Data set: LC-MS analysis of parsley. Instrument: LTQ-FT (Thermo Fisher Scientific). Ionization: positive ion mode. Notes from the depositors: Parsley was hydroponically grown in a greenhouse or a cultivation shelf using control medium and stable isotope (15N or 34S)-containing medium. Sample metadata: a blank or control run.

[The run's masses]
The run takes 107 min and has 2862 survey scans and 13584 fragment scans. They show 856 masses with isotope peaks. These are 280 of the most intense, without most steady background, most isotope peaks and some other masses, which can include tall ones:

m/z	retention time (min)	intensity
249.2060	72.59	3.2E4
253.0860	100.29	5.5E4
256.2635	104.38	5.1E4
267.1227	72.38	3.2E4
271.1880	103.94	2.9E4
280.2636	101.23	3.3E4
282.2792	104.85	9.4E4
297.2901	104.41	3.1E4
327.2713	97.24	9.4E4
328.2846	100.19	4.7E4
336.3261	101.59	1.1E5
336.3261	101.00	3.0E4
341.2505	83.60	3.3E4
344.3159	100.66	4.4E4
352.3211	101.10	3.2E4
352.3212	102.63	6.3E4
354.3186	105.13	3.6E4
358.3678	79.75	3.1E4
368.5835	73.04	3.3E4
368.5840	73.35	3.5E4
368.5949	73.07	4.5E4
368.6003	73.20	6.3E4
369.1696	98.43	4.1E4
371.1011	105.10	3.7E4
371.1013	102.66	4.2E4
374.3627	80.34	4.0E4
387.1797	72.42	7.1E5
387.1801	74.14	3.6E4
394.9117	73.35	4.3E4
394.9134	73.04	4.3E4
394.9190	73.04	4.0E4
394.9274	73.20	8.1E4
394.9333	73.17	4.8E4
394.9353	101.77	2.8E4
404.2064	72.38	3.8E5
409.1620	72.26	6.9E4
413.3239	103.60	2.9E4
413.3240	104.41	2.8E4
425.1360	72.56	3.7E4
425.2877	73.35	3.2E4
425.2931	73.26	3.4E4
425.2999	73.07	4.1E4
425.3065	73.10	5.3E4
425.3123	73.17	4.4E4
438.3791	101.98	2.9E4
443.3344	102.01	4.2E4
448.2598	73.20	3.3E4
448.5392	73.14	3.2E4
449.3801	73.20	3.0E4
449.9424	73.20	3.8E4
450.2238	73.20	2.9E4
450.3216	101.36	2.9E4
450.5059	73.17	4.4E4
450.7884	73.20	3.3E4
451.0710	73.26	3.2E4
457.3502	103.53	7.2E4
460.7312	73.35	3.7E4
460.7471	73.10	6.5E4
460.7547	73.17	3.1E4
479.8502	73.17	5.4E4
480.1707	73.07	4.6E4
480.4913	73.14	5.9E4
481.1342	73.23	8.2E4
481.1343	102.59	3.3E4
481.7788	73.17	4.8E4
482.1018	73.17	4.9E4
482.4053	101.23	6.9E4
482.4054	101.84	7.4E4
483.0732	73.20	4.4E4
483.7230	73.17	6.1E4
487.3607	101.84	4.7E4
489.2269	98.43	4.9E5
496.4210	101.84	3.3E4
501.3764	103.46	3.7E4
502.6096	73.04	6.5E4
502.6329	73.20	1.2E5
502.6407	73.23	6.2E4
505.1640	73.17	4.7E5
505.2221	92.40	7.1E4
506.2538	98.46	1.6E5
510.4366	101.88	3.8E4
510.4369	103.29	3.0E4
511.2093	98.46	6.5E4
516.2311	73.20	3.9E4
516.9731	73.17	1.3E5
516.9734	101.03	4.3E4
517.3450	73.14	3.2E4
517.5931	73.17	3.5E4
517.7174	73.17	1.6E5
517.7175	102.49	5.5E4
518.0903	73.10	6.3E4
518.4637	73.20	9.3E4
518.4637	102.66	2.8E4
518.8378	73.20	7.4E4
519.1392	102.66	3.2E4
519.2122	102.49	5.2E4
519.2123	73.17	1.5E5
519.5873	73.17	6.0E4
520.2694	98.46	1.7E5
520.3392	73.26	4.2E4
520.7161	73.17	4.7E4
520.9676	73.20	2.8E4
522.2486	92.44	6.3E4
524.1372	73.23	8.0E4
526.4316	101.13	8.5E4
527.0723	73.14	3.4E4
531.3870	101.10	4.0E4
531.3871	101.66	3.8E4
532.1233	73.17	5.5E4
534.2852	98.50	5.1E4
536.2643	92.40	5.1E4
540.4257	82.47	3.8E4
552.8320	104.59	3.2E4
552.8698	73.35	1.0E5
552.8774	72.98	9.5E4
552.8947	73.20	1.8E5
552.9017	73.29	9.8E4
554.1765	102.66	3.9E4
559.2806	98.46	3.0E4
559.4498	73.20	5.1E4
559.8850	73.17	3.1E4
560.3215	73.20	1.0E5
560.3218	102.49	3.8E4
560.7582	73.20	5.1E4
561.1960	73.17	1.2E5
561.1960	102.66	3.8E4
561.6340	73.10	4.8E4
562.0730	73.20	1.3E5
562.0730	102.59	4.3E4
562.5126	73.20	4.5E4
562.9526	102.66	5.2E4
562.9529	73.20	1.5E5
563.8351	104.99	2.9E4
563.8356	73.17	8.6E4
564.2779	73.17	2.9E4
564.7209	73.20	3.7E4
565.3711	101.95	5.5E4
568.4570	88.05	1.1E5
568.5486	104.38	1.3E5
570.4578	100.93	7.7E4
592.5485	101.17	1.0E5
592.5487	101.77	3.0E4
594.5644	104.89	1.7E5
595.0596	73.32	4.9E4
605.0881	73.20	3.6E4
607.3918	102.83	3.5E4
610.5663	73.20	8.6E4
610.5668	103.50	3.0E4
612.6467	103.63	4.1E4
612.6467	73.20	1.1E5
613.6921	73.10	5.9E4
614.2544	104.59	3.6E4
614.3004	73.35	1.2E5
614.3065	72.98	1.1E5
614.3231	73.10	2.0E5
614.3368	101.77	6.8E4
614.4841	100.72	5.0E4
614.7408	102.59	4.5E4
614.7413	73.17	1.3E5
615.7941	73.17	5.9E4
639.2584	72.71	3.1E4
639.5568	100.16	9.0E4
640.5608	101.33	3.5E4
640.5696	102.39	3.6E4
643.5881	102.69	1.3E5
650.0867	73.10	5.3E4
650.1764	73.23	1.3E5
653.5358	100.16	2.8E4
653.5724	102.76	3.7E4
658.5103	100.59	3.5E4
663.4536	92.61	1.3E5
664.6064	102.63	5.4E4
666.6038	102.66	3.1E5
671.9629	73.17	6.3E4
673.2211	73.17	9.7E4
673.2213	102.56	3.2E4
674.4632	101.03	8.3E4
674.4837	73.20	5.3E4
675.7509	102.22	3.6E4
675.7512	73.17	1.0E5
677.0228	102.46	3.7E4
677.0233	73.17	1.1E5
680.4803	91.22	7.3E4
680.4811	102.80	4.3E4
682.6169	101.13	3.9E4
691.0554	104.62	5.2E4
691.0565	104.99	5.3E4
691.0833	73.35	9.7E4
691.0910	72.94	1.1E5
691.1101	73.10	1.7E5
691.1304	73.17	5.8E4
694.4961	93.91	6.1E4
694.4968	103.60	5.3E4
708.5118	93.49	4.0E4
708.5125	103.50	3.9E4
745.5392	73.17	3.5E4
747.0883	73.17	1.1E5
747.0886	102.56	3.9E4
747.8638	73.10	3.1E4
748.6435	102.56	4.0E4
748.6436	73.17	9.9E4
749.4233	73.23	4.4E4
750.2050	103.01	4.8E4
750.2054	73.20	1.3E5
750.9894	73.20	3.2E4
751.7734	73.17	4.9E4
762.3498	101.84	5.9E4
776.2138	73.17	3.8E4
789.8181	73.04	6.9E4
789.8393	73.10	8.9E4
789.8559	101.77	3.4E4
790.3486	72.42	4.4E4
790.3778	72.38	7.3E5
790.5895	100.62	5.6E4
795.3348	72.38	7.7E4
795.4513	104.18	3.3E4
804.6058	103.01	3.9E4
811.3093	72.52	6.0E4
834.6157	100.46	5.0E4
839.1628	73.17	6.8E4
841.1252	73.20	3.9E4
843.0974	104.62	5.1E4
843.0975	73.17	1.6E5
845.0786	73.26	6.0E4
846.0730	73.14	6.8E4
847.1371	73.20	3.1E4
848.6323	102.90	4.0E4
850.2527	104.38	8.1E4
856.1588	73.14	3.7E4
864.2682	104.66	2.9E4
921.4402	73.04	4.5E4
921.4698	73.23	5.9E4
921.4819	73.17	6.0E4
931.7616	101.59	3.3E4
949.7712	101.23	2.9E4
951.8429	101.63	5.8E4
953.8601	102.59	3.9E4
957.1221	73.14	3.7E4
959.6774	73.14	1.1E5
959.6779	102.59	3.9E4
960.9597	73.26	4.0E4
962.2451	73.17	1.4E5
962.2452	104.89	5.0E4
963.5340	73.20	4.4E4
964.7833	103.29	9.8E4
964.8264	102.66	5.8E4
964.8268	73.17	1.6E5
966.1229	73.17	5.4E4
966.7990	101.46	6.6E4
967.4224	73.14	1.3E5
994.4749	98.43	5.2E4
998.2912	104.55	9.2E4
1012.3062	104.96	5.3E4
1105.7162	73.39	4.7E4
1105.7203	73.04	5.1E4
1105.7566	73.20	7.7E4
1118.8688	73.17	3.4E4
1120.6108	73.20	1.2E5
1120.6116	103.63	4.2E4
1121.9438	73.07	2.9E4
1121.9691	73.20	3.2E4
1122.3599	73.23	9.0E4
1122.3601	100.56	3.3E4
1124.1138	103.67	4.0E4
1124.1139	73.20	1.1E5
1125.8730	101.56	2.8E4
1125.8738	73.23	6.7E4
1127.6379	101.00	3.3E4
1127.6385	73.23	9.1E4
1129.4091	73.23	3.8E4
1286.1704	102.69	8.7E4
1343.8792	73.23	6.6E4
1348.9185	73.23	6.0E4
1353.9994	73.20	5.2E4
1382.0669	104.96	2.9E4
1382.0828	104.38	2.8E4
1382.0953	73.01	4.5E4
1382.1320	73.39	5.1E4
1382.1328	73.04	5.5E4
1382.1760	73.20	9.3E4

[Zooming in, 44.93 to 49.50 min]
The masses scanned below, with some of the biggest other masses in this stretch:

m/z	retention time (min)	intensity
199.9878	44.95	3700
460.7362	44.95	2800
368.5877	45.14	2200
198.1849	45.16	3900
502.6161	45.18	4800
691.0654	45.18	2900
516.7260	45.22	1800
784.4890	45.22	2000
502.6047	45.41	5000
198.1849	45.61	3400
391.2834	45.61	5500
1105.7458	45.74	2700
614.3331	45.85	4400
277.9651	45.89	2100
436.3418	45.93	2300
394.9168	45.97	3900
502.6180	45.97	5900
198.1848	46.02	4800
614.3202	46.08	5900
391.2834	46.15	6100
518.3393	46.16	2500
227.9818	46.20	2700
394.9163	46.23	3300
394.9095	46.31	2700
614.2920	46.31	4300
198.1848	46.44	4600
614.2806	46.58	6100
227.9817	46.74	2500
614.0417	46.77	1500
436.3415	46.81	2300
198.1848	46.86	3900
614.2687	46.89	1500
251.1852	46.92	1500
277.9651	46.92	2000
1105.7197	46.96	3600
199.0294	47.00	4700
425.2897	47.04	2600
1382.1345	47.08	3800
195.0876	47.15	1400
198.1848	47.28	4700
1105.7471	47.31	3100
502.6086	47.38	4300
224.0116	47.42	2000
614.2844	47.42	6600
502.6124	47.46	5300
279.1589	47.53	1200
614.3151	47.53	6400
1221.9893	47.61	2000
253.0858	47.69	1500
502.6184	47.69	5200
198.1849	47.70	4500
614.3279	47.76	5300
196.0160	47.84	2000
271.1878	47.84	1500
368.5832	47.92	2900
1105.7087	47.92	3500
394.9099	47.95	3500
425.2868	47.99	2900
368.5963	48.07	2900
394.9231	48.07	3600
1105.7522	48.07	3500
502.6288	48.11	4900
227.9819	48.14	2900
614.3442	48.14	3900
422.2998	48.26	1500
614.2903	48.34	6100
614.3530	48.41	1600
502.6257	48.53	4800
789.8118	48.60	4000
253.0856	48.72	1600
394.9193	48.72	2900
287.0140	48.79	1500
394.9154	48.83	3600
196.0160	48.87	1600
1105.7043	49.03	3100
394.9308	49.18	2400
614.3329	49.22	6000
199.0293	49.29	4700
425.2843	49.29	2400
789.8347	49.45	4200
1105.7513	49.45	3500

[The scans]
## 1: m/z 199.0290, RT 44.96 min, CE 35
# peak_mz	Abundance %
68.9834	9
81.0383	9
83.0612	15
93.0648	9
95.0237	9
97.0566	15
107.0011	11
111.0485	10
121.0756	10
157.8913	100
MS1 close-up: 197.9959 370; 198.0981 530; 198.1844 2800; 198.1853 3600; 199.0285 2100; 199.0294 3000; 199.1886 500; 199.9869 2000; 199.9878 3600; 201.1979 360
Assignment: By mass alone: 95.0237 C4H3N2O+.

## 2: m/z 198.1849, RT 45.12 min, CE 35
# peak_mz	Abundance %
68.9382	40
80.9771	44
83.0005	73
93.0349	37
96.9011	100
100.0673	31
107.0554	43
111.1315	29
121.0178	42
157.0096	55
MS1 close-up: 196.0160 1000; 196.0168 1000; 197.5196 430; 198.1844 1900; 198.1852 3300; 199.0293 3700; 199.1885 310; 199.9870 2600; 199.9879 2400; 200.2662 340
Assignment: Best ion formula, uncertain: C12H24NO+. Much of the strong signal is not assigned to this ion.

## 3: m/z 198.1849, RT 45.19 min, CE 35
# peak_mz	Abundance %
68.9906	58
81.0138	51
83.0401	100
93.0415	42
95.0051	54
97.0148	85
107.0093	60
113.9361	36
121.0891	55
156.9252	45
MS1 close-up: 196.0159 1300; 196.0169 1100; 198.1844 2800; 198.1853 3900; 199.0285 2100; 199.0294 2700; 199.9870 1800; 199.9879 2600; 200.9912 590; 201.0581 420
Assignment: Best ion formula, uncertain: C12H24NO+. Much of the strong signal is not assigned to this ion.

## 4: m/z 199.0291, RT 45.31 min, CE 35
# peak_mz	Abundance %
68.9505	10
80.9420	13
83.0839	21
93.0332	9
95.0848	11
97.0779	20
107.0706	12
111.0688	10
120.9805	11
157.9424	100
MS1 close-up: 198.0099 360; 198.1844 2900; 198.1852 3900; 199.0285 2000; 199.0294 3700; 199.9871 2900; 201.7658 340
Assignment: By mass alone: 107.0706 C4H11O3+.

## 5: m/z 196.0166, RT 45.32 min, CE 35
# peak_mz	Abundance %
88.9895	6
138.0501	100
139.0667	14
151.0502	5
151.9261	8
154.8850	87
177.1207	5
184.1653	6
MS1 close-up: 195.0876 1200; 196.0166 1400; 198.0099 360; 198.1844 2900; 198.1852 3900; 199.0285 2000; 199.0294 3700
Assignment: Likely inorganic or metal-containing ion. A better scan would help confirm this. Confidence 0.78.

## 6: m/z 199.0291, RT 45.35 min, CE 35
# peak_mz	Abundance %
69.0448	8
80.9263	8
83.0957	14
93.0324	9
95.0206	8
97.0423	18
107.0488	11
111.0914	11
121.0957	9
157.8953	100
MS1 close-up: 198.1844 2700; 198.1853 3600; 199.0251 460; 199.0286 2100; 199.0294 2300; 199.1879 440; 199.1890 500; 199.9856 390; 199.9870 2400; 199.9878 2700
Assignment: By mass alone: 69.0448 C3H5N2+. The spectrum may be mixed.

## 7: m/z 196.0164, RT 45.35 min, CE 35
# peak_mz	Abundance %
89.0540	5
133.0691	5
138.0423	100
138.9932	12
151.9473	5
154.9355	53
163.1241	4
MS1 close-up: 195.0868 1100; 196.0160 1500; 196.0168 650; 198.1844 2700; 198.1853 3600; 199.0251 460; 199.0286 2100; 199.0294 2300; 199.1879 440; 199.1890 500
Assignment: Likely inorganic or metal-containing ion. A better scan would help confirm this. Confidence 0.78.

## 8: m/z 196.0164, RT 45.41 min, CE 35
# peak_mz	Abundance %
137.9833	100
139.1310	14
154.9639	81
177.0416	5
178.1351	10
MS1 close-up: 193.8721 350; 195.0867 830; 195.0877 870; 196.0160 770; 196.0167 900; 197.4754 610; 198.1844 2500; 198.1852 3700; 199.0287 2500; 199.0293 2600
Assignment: Likely inorganic or metal-containing ion. Confidence 0.80.

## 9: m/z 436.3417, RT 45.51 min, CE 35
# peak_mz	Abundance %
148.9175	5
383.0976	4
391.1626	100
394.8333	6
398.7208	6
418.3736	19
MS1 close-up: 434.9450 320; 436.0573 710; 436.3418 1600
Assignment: Best ion formula, uncertain: C26H46NO4+. Much of the strong signal is not assigned to this ion.

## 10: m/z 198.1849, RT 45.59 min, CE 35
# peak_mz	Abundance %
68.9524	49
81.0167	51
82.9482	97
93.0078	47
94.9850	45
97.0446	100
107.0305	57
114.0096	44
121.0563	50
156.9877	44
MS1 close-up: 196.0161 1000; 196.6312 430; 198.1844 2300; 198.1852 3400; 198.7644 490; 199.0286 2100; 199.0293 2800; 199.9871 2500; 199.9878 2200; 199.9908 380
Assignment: Best ion formula, uncertain: C12H24NO+. Much of the strong signal is not assigned to this ion.

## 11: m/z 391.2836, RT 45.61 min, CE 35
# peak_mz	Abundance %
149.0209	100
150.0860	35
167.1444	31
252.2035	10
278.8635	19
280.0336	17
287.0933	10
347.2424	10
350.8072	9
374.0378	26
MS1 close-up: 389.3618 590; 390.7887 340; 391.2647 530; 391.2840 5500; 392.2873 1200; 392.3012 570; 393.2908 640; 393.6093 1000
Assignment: Best ion formula, uncertain: C24H39O4+. Much of the strong signal is not assigned to this ion.

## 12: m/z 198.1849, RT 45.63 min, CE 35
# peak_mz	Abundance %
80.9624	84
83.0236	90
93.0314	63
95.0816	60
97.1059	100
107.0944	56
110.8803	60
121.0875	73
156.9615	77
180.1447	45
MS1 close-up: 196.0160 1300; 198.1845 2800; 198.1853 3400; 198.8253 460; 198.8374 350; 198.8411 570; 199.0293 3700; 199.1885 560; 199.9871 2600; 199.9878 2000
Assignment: Best ion formula, uncertain: C12H24NO+. Much of the strong signal is not assigned to this ion. The spectrum may be mixed.

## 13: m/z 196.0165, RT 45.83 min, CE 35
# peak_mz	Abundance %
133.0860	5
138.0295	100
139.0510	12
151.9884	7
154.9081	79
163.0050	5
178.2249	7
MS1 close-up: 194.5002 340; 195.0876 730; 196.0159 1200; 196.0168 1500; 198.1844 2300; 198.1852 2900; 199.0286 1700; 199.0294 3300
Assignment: By mass alone: 138.0295 C5H4N3O2+.

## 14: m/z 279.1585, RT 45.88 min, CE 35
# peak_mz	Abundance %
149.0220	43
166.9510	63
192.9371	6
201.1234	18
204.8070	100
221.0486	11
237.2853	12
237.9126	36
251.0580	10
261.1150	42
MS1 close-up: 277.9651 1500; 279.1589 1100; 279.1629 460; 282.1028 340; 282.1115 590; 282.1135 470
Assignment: Best ion formula, uncertain: C16H23O4+. This spectrum alone may not be enough to confirm it. Much of the strong signal is not assigned to this ion.

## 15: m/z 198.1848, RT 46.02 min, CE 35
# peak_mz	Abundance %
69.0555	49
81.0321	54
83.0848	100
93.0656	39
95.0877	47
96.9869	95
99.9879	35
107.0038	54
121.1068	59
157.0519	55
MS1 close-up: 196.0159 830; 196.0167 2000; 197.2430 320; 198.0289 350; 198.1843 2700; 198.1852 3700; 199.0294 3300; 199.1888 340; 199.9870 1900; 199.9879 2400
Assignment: Best ion formula, uncertain: C12H24NO+. Much of the strong signal is not assigned to this ion.

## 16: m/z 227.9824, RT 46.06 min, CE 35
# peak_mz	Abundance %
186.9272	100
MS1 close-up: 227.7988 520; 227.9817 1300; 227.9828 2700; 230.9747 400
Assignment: Likely inorganic or metal-containing ion. Confidence 0.65.

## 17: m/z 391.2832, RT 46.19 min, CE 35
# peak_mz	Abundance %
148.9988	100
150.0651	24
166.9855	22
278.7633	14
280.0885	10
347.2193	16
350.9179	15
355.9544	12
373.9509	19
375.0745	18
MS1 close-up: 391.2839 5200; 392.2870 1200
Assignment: Ranked ion formulas (unconfirmed): C19H40ClN4O2+ 0.63. If right, neutral C19H39ClN4O2, [M+H]+.

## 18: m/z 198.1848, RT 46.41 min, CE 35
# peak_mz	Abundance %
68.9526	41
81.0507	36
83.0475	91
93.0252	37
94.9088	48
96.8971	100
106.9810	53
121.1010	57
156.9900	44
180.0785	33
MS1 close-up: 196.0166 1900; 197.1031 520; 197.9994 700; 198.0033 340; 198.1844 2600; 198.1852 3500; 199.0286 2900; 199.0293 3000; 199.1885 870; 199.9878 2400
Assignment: Unknown. The spectrum may be mixed.

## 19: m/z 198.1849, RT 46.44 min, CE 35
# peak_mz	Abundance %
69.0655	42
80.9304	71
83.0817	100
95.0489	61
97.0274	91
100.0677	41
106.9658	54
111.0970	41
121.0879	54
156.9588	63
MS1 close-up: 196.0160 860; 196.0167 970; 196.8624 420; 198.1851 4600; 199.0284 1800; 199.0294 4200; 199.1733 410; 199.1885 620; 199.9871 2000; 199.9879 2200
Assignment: Best ion formula, uncertain: C12H24NO+. Much of the strong signal is not assigned to this ion.

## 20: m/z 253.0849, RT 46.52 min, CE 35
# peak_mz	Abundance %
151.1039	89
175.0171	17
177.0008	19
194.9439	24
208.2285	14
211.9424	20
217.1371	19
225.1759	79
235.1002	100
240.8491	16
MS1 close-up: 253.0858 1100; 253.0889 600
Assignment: No annotation.

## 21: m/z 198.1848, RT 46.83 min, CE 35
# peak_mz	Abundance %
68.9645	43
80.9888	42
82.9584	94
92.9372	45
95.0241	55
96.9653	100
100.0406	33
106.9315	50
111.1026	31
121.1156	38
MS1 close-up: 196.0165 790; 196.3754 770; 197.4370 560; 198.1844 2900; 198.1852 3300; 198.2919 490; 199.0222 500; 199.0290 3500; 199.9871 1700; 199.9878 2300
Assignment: Best ion formula, uncertain: C12H24NO+. Much of the strong signal is not assigned to this ion. The spectrum may be mixed.

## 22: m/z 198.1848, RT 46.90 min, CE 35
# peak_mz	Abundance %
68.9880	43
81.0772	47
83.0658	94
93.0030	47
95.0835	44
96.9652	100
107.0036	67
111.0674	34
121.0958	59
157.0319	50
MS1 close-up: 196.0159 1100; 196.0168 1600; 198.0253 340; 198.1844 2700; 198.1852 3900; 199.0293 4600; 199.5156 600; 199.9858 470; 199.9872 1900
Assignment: Best ion formula, uncertain: C12H24NO+. Much of the strong signal is not assigned to this ion.

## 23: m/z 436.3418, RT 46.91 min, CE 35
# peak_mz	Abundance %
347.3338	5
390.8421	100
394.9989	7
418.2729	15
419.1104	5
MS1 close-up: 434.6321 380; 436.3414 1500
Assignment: Best ion formula, uncertain: C26H46NO4+. Much of the strong signal is not assigned to this ion.

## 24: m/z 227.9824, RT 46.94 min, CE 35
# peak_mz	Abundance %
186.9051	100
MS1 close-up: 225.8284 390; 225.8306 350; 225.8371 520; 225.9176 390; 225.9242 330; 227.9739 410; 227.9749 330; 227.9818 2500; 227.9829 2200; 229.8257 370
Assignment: Likely inorganic or metal-containing ion. Confidence 0.65. The spectrum may be mixed.

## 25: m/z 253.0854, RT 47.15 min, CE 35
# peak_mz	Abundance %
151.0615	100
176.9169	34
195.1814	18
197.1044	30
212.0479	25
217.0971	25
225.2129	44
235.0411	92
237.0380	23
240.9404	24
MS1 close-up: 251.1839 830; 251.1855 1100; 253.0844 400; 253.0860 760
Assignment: By mass alone: 151.0615 C6H7N4O+.

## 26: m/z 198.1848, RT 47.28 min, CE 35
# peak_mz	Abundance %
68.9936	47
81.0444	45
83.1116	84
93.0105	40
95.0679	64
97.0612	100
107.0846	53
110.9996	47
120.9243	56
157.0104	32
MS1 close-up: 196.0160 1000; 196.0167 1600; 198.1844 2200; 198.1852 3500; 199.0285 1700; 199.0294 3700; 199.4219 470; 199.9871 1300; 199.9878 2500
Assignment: Best ion formula, uncertain: C12H24NO+. Much of the strong signal is not assigned to this ion.

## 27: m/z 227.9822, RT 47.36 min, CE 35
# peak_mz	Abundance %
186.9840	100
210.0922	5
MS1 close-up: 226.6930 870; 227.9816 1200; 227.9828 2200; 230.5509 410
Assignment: Likely inorganic or metal-containing ion. Confidence 0.65.

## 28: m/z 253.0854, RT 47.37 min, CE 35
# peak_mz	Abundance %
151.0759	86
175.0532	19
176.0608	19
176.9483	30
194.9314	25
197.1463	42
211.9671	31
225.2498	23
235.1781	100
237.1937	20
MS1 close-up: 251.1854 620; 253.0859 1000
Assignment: By mass alone: 151.0759 C9H11O2+.

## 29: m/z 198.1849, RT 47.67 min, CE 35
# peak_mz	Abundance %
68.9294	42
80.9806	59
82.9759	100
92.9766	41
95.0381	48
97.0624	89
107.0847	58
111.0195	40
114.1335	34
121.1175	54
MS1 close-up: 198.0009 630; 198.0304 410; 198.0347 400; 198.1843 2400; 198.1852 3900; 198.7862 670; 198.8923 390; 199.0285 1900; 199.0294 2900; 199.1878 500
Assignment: Best ion formula, uncertain: C12H24NO+. Much of the strong signal is not assigned to this ion. The spectrum may be mixed.

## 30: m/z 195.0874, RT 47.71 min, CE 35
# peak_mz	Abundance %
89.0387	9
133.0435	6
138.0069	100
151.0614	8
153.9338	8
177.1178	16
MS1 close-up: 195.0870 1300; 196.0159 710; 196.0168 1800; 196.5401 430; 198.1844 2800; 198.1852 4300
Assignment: By mass alone: 151.0614 C6H7N4O+, 89.0387 C7H5+.

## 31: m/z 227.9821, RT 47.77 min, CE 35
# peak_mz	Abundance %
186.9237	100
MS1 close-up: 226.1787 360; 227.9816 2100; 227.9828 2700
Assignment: Likely inorganic or metal-containing ion. Confidence 0.65.

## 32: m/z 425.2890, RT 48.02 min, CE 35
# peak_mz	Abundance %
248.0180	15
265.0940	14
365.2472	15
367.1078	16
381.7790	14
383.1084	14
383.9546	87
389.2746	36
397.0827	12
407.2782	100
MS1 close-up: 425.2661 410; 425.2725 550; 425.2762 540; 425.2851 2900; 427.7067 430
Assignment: Best ion formula, uncertain: C24H41O6+. Much of the strong signal is not assigned to this ion.

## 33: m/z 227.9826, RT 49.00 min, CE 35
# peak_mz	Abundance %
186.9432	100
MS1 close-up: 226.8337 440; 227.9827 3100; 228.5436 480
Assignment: Ranked ion formulas (unconfirmed): C6H8Cl2NO4+ 0.23.

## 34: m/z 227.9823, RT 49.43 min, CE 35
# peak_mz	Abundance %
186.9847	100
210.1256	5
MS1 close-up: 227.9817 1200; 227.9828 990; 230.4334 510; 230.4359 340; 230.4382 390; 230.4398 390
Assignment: Likely inorganic or metal-containing ion. A better scan would help confirm this. Confidence 0.78.

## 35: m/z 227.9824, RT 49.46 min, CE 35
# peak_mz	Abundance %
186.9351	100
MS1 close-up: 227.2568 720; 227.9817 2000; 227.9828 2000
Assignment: Likely inorganic or metal-containing ion. A better scan would help confirm this. Confidence 0.78. The spectrum may be mixed.

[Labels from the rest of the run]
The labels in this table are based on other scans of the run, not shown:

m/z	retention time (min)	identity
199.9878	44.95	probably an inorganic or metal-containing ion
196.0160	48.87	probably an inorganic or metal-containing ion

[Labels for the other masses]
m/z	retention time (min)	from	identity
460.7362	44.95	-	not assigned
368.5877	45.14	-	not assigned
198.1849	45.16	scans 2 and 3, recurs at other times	tentatively C12H24NO+ (the spectrum may be mixed) (perhaps background, or a peak's tail)
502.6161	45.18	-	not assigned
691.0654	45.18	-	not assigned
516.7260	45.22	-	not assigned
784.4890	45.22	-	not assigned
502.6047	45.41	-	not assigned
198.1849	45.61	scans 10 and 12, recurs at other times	tentatively C12H24NO+ (the spectrum may be mixed) (perhaps background, or a peak's tail)
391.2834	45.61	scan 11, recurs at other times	tentatively C24H39O4+ (the spectrum may be mixed) (perhaps background, or a peak's tail)
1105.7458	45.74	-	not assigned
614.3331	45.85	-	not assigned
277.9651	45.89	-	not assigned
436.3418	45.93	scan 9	tentatively C26H46NO4+ (the spectrum may be mixed)
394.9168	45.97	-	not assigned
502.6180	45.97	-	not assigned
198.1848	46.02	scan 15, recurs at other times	tentatively C12H24NO+ (the spectrum may be mixed) (perhaps background, or a peak's tail)
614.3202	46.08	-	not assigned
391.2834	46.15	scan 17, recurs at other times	not assigned (perhaps background, or a peak's tail)
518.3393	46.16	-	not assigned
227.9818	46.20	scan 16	probably an inorganic or metal-containing ion
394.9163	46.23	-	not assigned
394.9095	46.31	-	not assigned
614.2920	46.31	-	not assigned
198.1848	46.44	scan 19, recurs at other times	tentatively C12H24NO+ (the spectrum may be mixed) (perhaps background, or a peak's tail)
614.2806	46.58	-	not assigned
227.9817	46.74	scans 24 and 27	probably an inorganic or metal-containing ion
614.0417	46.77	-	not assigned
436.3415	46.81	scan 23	tentatively C26H46NO4+ (the spectrum may be mixed)
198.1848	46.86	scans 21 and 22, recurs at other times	tentatively C12H24NO+ (the spectrum may be mixed) (perhaps background, or a peak's tail)
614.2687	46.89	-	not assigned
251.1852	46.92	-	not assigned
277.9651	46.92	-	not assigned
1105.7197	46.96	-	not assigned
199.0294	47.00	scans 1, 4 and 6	not assigned
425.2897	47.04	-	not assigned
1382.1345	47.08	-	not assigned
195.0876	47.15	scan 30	not assigned
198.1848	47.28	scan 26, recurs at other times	tentatively C12H24NO+ (the spectrum may be mixed) (perhaps background, or a peak's tail)
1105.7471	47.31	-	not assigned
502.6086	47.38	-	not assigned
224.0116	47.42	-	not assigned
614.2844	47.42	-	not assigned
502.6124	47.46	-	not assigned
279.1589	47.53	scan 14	tentatively C16H23O4+ (the spectrum may be mixed)
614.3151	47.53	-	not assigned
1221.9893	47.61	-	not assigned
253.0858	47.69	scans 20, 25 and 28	not assigned
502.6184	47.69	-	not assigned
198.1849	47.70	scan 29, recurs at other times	tentatively C12H24NO+ (the spectrum may be mixed) (perhaps background, or a peak's tail)
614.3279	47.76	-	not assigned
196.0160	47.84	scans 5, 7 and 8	probably an inorganic or metal-containing ion
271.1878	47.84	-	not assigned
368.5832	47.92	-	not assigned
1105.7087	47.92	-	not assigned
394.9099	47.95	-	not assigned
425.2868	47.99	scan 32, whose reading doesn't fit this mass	not assigned
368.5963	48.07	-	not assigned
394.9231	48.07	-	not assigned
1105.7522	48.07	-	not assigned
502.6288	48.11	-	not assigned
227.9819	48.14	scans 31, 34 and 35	probably an inorganic or metal-containing ion
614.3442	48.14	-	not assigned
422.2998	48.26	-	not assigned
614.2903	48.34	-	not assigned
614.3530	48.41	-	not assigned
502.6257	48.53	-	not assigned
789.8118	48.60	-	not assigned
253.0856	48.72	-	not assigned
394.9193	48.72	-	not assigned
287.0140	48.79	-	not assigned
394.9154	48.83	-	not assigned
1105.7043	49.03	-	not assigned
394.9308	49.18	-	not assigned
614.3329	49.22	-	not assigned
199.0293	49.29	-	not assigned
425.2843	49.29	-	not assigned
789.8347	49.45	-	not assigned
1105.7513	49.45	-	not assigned